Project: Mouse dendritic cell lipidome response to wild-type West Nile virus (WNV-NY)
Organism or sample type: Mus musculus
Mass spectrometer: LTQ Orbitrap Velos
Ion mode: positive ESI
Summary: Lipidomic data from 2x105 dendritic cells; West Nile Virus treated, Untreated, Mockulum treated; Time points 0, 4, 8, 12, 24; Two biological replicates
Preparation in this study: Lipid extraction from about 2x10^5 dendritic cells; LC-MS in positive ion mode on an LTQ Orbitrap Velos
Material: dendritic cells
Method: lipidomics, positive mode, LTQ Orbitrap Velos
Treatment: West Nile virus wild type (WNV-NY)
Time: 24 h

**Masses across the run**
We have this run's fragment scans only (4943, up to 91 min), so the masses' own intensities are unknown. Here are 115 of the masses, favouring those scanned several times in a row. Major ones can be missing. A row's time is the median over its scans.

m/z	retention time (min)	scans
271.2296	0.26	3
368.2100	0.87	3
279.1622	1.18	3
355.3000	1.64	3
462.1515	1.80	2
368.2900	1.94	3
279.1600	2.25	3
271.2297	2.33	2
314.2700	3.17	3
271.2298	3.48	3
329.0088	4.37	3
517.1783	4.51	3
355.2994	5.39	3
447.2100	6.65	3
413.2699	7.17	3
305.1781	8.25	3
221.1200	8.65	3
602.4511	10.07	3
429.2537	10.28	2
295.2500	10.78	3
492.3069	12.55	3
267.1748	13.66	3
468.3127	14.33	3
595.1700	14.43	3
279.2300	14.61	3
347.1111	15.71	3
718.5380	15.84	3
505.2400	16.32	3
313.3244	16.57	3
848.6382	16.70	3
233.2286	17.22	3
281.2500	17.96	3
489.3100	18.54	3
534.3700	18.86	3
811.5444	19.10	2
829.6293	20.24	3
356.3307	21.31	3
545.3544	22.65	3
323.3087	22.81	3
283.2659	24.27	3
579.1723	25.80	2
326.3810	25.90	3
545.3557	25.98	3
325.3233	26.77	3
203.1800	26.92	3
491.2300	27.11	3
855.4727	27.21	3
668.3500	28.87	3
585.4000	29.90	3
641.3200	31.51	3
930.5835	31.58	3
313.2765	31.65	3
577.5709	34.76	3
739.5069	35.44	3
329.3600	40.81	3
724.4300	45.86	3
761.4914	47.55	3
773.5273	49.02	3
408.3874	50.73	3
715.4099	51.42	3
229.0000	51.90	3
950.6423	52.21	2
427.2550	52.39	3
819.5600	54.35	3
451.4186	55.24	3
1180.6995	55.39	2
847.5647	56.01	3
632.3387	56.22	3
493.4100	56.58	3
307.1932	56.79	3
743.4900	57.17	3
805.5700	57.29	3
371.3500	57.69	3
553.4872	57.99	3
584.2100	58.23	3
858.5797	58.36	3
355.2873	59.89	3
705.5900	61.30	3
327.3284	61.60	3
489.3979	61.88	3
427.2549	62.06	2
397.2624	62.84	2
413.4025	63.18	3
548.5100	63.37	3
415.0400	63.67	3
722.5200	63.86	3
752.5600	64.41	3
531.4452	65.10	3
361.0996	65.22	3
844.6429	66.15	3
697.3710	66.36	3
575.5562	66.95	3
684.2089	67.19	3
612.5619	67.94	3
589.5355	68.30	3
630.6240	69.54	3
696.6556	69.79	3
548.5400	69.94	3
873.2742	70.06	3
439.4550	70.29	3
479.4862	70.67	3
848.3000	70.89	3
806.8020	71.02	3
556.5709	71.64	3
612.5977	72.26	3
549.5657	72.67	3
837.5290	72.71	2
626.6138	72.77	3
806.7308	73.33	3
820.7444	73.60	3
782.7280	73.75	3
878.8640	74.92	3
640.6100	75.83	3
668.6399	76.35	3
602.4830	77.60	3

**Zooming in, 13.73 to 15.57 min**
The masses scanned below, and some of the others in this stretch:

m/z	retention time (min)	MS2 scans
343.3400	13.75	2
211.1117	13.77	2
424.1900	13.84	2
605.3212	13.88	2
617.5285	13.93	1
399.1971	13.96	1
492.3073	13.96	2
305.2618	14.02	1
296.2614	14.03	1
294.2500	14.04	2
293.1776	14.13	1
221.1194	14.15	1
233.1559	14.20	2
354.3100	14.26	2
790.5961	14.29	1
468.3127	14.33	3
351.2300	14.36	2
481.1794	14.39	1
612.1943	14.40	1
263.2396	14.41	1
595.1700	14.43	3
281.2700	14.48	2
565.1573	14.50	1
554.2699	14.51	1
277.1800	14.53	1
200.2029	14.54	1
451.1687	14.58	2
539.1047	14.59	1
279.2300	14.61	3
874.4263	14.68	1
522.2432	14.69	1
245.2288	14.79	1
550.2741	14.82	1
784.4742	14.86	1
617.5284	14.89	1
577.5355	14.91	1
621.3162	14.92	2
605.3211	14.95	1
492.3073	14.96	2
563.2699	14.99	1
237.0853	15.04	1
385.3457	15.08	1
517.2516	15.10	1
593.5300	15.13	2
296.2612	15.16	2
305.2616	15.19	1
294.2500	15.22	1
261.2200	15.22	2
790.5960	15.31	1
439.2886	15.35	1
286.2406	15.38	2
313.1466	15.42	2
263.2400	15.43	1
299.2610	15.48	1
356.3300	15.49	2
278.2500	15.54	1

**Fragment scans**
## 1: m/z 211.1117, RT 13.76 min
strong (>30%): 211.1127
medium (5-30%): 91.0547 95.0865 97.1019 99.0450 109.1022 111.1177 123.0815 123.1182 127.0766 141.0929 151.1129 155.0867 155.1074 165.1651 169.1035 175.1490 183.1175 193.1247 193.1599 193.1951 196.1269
Neutral losses: CO to 183.1175. Fragments with one fitting formula: 155.0867 C12H11+, 123.1182 C9H15+, 123.0815 C8H11O+, 109.1022 C8H13+, 97.1019 C7H13+, 95.0865 C7H11+, 91.0547 C7H7+. No formula scored well. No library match.

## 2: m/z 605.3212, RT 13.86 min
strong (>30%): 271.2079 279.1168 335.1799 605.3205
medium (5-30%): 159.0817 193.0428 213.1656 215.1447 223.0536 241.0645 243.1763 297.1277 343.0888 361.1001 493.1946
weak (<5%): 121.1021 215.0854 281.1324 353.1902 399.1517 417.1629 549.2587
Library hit: Bis (2,4-di-tert-butylphenyl) pentaerythritol diphosphite; C33H50O6P2; [M+H]+; CC(C)(C)c1ccc(OP2OCC3(CO2)COP(Oc2ccc(C(C)(C)C)cc2C(C)(C)C)OC3)c(C(C)(C)C)c1.
Assigned peaks: 605.3205 precursor; 335.1799 C19H28O3P+; 279.1168 C15H20O3P+; 271.2079 C19H27O+; 243.1763 C17H23O+; 223.0536 C11H12O3P+; 215.1447 C15H19O+; 213.1656 C16H21+; 159.0817 C11H11O+

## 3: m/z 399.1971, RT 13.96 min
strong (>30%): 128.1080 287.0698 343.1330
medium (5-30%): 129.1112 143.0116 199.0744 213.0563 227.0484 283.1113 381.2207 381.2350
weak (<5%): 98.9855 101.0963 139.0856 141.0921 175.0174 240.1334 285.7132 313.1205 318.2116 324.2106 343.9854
Neutral losses: C4H8 to 343.1330. Fragments with one fitting formula: 128.1080 C7H14NO+. No formula scored well. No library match.

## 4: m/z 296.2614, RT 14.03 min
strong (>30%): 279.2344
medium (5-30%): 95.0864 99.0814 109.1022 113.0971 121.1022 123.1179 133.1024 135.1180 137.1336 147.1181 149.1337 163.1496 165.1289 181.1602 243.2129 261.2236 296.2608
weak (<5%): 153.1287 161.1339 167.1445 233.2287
Ion formula C18H34NO2+; adduct and structure open.
Assigned peaks: 296.2608 precursor; 279.2344 C18H31O2+ (NH3 lost); 261.2236 C18H29O+ (H2O + NH3 lost); 243.2129 C18H27+ (2 H2O + NH3 lost); 233.2287 C17H29+ (CH5NO2 lost); 181.1602 C12H21O+; 167.1445 C11H19O+; 165.1289 C11H17O+; 163.1496 C12H19+; 161.1339 C12H17+; 153.1287 C10H17O+; 149.1337 C11H17+; 147.1181 C11H15+; 137.1336 C10H17+; 135.1180 C10H15+; 133.1024 C10H13+; 123.1179 C9H15+; 121.1022 C9H13+; 113.0971 C7H13O+; 109.1022 C8H13+; 99.0814 C6H11O+; 95.0864 C7H11+

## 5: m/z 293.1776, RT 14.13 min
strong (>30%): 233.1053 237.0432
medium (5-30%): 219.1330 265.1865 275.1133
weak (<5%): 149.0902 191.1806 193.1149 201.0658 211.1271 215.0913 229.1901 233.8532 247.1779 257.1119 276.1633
Tentative composition C17H25O4+. A better scan would help confirm this. Much of the strong signal is not assigned to this ion.

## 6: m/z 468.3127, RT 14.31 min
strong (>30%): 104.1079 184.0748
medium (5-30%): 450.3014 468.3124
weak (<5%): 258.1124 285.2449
Lipid: LPC 14:0 (C22H46NO7P, [M+H]+). Branching and the place of the chain on the backbone are not determined.
Assigned peaks: 468.3124 precursor; 450.3014 C22H45NO6P+ (H2O lost); 184.0748 C5H15NO4P+; 104.1079 C5H14NO+

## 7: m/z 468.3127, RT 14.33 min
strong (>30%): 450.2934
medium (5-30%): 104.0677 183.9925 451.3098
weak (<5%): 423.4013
Ion formula C22H47NO7P+; adduct and structure open. A better scan would help confirm this. Much of the strong signal is not assigned to this ion.

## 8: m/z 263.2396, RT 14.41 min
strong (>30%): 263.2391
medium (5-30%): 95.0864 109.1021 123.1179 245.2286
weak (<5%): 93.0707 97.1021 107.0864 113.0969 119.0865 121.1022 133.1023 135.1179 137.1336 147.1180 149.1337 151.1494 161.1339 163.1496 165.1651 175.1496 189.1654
Ion formula C18H31O+; adduct and structure open. Class: Fatty Acyls.
Assigned peaks: 263.2391 precursor; 245.2286 C18H29+ (H2O lost); 189.1654 C14H21+ (C4H10O lost); 175.1496 C13H19+ (C5H12O lost); 165.1651 C12H21+ (C6H10O lost); 163.1496 C12H19+; 161.1339 C12H17+; 151.1494 C11H19+; 149.1337 C11H17+; 147.1180 C11H15+; 137.1336 C10H17+; 135.1179 C10H15+; 133.1023 C10H13+; 123.1179 C9H15+; 121.1022 C9H13+; 119.0865 C9H11+; 113.0969 C7H13O+; 109.1021 C8H13+; 107.0864 C8H11+; 97.1021 C7H13+; 95.0864 C7H11+; 93.0707 C7H9+

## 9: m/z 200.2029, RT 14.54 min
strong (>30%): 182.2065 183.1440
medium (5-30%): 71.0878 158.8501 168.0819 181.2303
Tentative composition C12H26NO+. Much of the strong signal is not assigned to this ion.

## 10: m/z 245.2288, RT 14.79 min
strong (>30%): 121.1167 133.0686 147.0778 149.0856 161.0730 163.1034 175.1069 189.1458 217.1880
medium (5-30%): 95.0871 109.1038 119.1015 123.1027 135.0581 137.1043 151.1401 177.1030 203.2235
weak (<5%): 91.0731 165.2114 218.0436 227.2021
Tentative composition C18H29+. A better scan would help confirm this. Much of the strong signal is not assigned to this ion.

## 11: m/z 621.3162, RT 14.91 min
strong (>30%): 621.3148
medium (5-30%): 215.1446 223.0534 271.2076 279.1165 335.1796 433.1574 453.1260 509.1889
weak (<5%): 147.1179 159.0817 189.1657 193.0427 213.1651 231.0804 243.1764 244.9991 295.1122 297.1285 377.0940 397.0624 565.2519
Likely formula C33H50O7P2 ([M+H]+, ion C33H51O7P2+). Class: Benzene and substituted derivatives.
Assigned peaks: 621.3148 precursor; 565.2519 C29H43O7P2+ (C4H8 lost); 509.1889 C25H35O7P2+; 453.1260 C21H27O7P2+; 433.1574 C19H31O7P2+; 397.0624 C17H19O7P2+; 377.0940 C15H23O7P2+; 335.1796 C19H28O3P+; 297.1285 C15H22O4P+; 295.1122 C15H20O4P+; 279.1165 C15H20O3P+; 271.2076 C19H27O+; 244.9991 C5H11O7P2+; 243.1764 C17H23O+; 231.0804 C10H16O4P+; 223.0534 C11H12O3P+; 215.1446 C15H19O+; 213.1651 C16H21+; 189.1657 C14H21+; 159.0817 C11H11O+; 147.1179 C11H15+

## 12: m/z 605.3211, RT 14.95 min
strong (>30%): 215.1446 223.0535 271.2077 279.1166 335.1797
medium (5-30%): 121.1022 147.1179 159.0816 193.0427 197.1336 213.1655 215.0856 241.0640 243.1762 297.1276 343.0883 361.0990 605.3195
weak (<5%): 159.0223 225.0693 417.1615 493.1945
[M+H]+ of Bis (2,4-di-tert-butylphenyl) pentaerythritol diphosphite (C33H50O6P2); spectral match. CC(C)(C)c1ccc(OP2OCC3(CO2)COP(Oc2ccc(C(C)(C)C)cc2C(C)(C)C)OC3)c(C(C)(C)C)c1.
Assigned peaks: 605.3195 precursor; 335.1797 C19H28O3P+; 279.1166 C15H20O3P+; 271.2077 C19H27O+; 243.1762 C17H23O+; 223.0535 C11H12O3P+; 215.1446 C15H19O+; 213.1655 C16H21+; 159.0816 C11H11O+

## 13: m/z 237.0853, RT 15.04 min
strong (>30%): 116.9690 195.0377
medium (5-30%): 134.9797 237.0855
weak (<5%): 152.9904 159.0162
Reads as calcium adduct ion (CaC8H21O3S+).

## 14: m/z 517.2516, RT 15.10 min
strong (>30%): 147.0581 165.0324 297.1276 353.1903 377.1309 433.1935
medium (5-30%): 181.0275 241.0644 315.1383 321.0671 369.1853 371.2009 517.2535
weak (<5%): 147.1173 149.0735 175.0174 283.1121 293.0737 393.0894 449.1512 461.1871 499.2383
Ranked ion formulas (unconfirmed): C25H43O7P2+, score 0.86. Under C25H43O7P2+: peaks explained: 433.1935 C20H35O6P2+, 377.1309 C16H27O6P2+, 353.1903 C19H30O4P+, 321.0671 C12H19O6P2+, 297.1276 C15H22O4P+, 241.0644 C11H14O4P+, 165.0324 C5H10O4P+. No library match.

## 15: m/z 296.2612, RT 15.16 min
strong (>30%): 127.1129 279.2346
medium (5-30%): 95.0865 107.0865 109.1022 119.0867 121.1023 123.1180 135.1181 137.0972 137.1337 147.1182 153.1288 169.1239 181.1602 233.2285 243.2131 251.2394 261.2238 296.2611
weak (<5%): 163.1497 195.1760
Ion formula C18H34NO2+; adduct and structure open.
Assigned peaks: 296.2611 precursor; 279.2346 C18H31O2+ (NH3 lost); 261.2238 C18H29O+ (H2O + NH3 lost); 251.2394 C17H31O+ (CH3NO lost); 243.2131 C18H27+ (2 H2O + NH3 lost); 233.2285 C17H29+ (CH5NO2 lost); 195.1760 C13H23O+; 181.1602 C12H21O+; 169.1239 C10H17O2+; 163.1497 C12H19+; 153.1288 C10H17O+; 147.1182 C11H15+; 137.1337 C10H17+; 137.0972 C9H13O+; 135.1181 C10H15+; 127.1129 C8H15O+; 123.1180 C9H15+; 121.1023 C9H13+; 119.0867 C9H11+; 109.1022 C8H13+; 107.0865 C8H11+; 95.0865 C7H11+

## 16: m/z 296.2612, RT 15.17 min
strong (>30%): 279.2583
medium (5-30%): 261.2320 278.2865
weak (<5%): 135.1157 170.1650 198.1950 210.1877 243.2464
Ion formula C18H34NO2+; adduct and structure open. A better scan would help confirm this.

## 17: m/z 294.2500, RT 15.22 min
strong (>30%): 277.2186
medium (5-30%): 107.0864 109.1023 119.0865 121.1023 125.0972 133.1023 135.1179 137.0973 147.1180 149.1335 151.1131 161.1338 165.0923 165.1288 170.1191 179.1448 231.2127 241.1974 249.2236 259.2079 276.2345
No formula scored well. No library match.

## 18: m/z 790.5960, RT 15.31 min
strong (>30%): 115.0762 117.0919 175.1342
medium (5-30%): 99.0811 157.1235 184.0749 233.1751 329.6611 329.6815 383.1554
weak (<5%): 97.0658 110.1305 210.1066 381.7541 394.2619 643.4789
Tentatively CC(O)COC(C)COC(C)COC(C)COC(C)COC(C)COC(C)COC(C)COC(C)COC(C)COC(C)COC(C)COC(C)CO or a related isomer (C39H80O14, [M+NH4]+). Class: Organooxygen compounds.
Assigned peaks: 394.2619 C22H36NO5+; 175.1342 C9H19O3+; 157.1235 C9H17O2+; 117.0919 C6H13O2+; 115.0762 C6H11O2+; 99.0811 C6H11O+; 97.0658 C6H9O+
Structure candidates for C39H80O14 [M+NH4]+, most likely first: CC(O)COC(C)COC(C)COC(C)COC(C)COC(C)COC(C)COC(C)COC(C)COC(C)COC(C)COC(C)COC(C)CO (0.43); other (0.57)

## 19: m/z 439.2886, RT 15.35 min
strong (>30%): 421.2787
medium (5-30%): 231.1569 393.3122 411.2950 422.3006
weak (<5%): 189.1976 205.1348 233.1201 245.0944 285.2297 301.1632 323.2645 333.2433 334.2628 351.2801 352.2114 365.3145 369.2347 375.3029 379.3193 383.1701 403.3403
Likely formula C28H38O4 ([M+H]+, ion C28H39O4+).
Assigned peaks: 421.2787 C28H37O3+ (H2O lost)

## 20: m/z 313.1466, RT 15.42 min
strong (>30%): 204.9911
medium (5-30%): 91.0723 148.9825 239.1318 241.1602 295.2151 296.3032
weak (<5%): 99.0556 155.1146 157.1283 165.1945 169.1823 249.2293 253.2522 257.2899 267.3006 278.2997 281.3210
Ion formula C19H21O4+; adduct and structure open. A better scan would help confirm this. Much of the strong signal is not assigned to this ion.

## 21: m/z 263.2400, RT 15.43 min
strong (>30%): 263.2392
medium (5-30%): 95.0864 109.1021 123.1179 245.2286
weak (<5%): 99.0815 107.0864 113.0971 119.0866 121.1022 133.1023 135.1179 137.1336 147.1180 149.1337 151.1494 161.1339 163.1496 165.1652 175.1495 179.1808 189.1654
Ion formula C18H31O+; adduct and structure open. Class: Fatty Acyls.
Assigned peaks: 263.2392 precursor; 245.2286 C18H29+ (H2O lost); 189.1654 C14H21+ (C4H10O lost); 179.1808 C13H23+ (C5H8O lost); 175.1495 C13H19+ (C5H12O lost); 165.1652 C12H21+ (C6H10O lost); 163.1496 C12H19+; 161.1339 C12H17+; 151.1494 C11H19+; 149.1337 C11H17+; 147.1180 C11H15+; 137.1336 C10H17+; 135.1179 C10H15+; 133.1023 C10H13+; 123.1179 C9H15+; 121.1022 C9H13+; 119.0866 C9H11+; 113.0971 C7H13O+; 109.1021 C8H13+; 107.0864 C8H11+; 99.0815 C6H11O+; 95.0864 C7H11+

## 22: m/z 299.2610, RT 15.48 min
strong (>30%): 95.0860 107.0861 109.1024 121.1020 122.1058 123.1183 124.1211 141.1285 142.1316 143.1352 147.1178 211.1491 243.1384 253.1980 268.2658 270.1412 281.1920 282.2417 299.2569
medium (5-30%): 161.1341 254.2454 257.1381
Tentative composition C18H35O3+.

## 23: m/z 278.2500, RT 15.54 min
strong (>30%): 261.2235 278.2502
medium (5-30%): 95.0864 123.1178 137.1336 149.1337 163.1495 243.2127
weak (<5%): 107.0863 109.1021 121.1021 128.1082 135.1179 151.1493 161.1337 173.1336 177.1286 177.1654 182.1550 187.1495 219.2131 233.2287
Ion formula C18H32NO+; adduct and structure open.
Assigned peaks: 278.2502 precursor; 261.2235 C18H29O+ (NH3 lost); 243.2127 C18H27+ (H2O + NH3 lost); 233.2287 C17H29+ (CH3NO lost); 177.1654 C13H21+; 163.1495 C12H19+; 151.1493 C11H19+; 149.1337 C11H17+; 137.1336 C10H17+; 135.1179 C10H15+; 123.1178 C9H15+; 121.1021 C9H13+; 109.1021 C8H13+; 95.0864 C7H11+

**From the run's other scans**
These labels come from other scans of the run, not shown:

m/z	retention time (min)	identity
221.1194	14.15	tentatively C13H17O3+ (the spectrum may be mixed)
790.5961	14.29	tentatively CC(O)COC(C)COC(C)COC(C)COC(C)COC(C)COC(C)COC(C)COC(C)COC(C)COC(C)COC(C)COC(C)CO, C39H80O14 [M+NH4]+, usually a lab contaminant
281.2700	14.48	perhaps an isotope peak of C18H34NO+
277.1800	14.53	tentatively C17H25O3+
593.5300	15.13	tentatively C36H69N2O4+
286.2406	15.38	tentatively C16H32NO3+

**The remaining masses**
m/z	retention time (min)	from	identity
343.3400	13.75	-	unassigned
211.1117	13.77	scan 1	unassigned
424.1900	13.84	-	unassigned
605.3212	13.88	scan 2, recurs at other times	putatively Bis (2,4-di-tert-butylphenyl) pentaerythritol diphosphite, C33H50O6P2 [M+H]+, usually a lab contaminant (perhaps background, or a peak's tail)
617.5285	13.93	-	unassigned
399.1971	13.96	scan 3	unassigned
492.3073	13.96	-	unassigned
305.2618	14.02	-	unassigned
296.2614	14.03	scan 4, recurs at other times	C18H34NO2+ (perhaps background, or a peak's tail)
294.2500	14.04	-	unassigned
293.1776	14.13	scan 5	tentatively C17H25O4+ (the spectrum may be mixed)
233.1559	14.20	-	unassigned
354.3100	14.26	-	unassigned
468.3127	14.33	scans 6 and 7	LPC 14:0, C22H46NO7P [M+H]+
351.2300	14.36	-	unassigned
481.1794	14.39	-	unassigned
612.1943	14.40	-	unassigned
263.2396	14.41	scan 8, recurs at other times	C18H31O+ (perhaps background, or a peak's tail)
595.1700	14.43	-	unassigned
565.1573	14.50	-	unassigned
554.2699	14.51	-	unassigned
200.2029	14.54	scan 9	tentatively C12H26NO+ (the spectrum may be mixed)
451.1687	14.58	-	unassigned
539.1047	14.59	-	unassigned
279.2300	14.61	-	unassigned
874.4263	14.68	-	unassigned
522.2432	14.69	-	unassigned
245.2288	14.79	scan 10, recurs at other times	tentatively C18H29+ (the spectrum may be mixed) (perhaps background, or a peak's tail)
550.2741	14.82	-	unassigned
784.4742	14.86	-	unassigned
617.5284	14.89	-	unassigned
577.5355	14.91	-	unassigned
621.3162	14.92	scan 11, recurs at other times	probably C33H50O7P2 [M+H]+ (perhaps background, or a peak's tail)
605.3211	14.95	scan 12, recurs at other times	putatively Bis (2,4-di-tert-butylphenyl) pentaerythritol diphosphite, C33H50O6P2 [M+H]+, usually a lab contaminant (perhaps background, or a peak's tail)
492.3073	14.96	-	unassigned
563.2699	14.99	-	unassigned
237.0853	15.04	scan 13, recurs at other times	probably a calcium adduct ion (perhaps background, or a peak's tail)
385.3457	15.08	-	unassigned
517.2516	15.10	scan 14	unassigned
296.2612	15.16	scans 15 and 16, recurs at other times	C18H34NO2+ (perhaps background, or a peak's tail)
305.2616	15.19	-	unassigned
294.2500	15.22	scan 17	unassigned
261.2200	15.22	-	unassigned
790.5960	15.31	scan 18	tentatively CC(O)COC(C)COC(C)COC(C)COC(C)COC(C)COC(C)COC(C)COC(C)COC(C)COC(C)COC(C)COC(C)CO or an isomer, C39H80O14 [M+NH4]+, usually a lab contaminant
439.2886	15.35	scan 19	probably C28H38O4 [M+H]+
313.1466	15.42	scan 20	probably C19H21O4+ (the spectrum may be mixed)
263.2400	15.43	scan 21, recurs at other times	C18H31O+ (perhaps background, or a peak's tail)
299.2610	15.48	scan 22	tentatively C18H35O3+
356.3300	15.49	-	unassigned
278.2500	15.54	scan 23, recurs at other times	C18H32NO+ (perhaps background, or a peak's tail)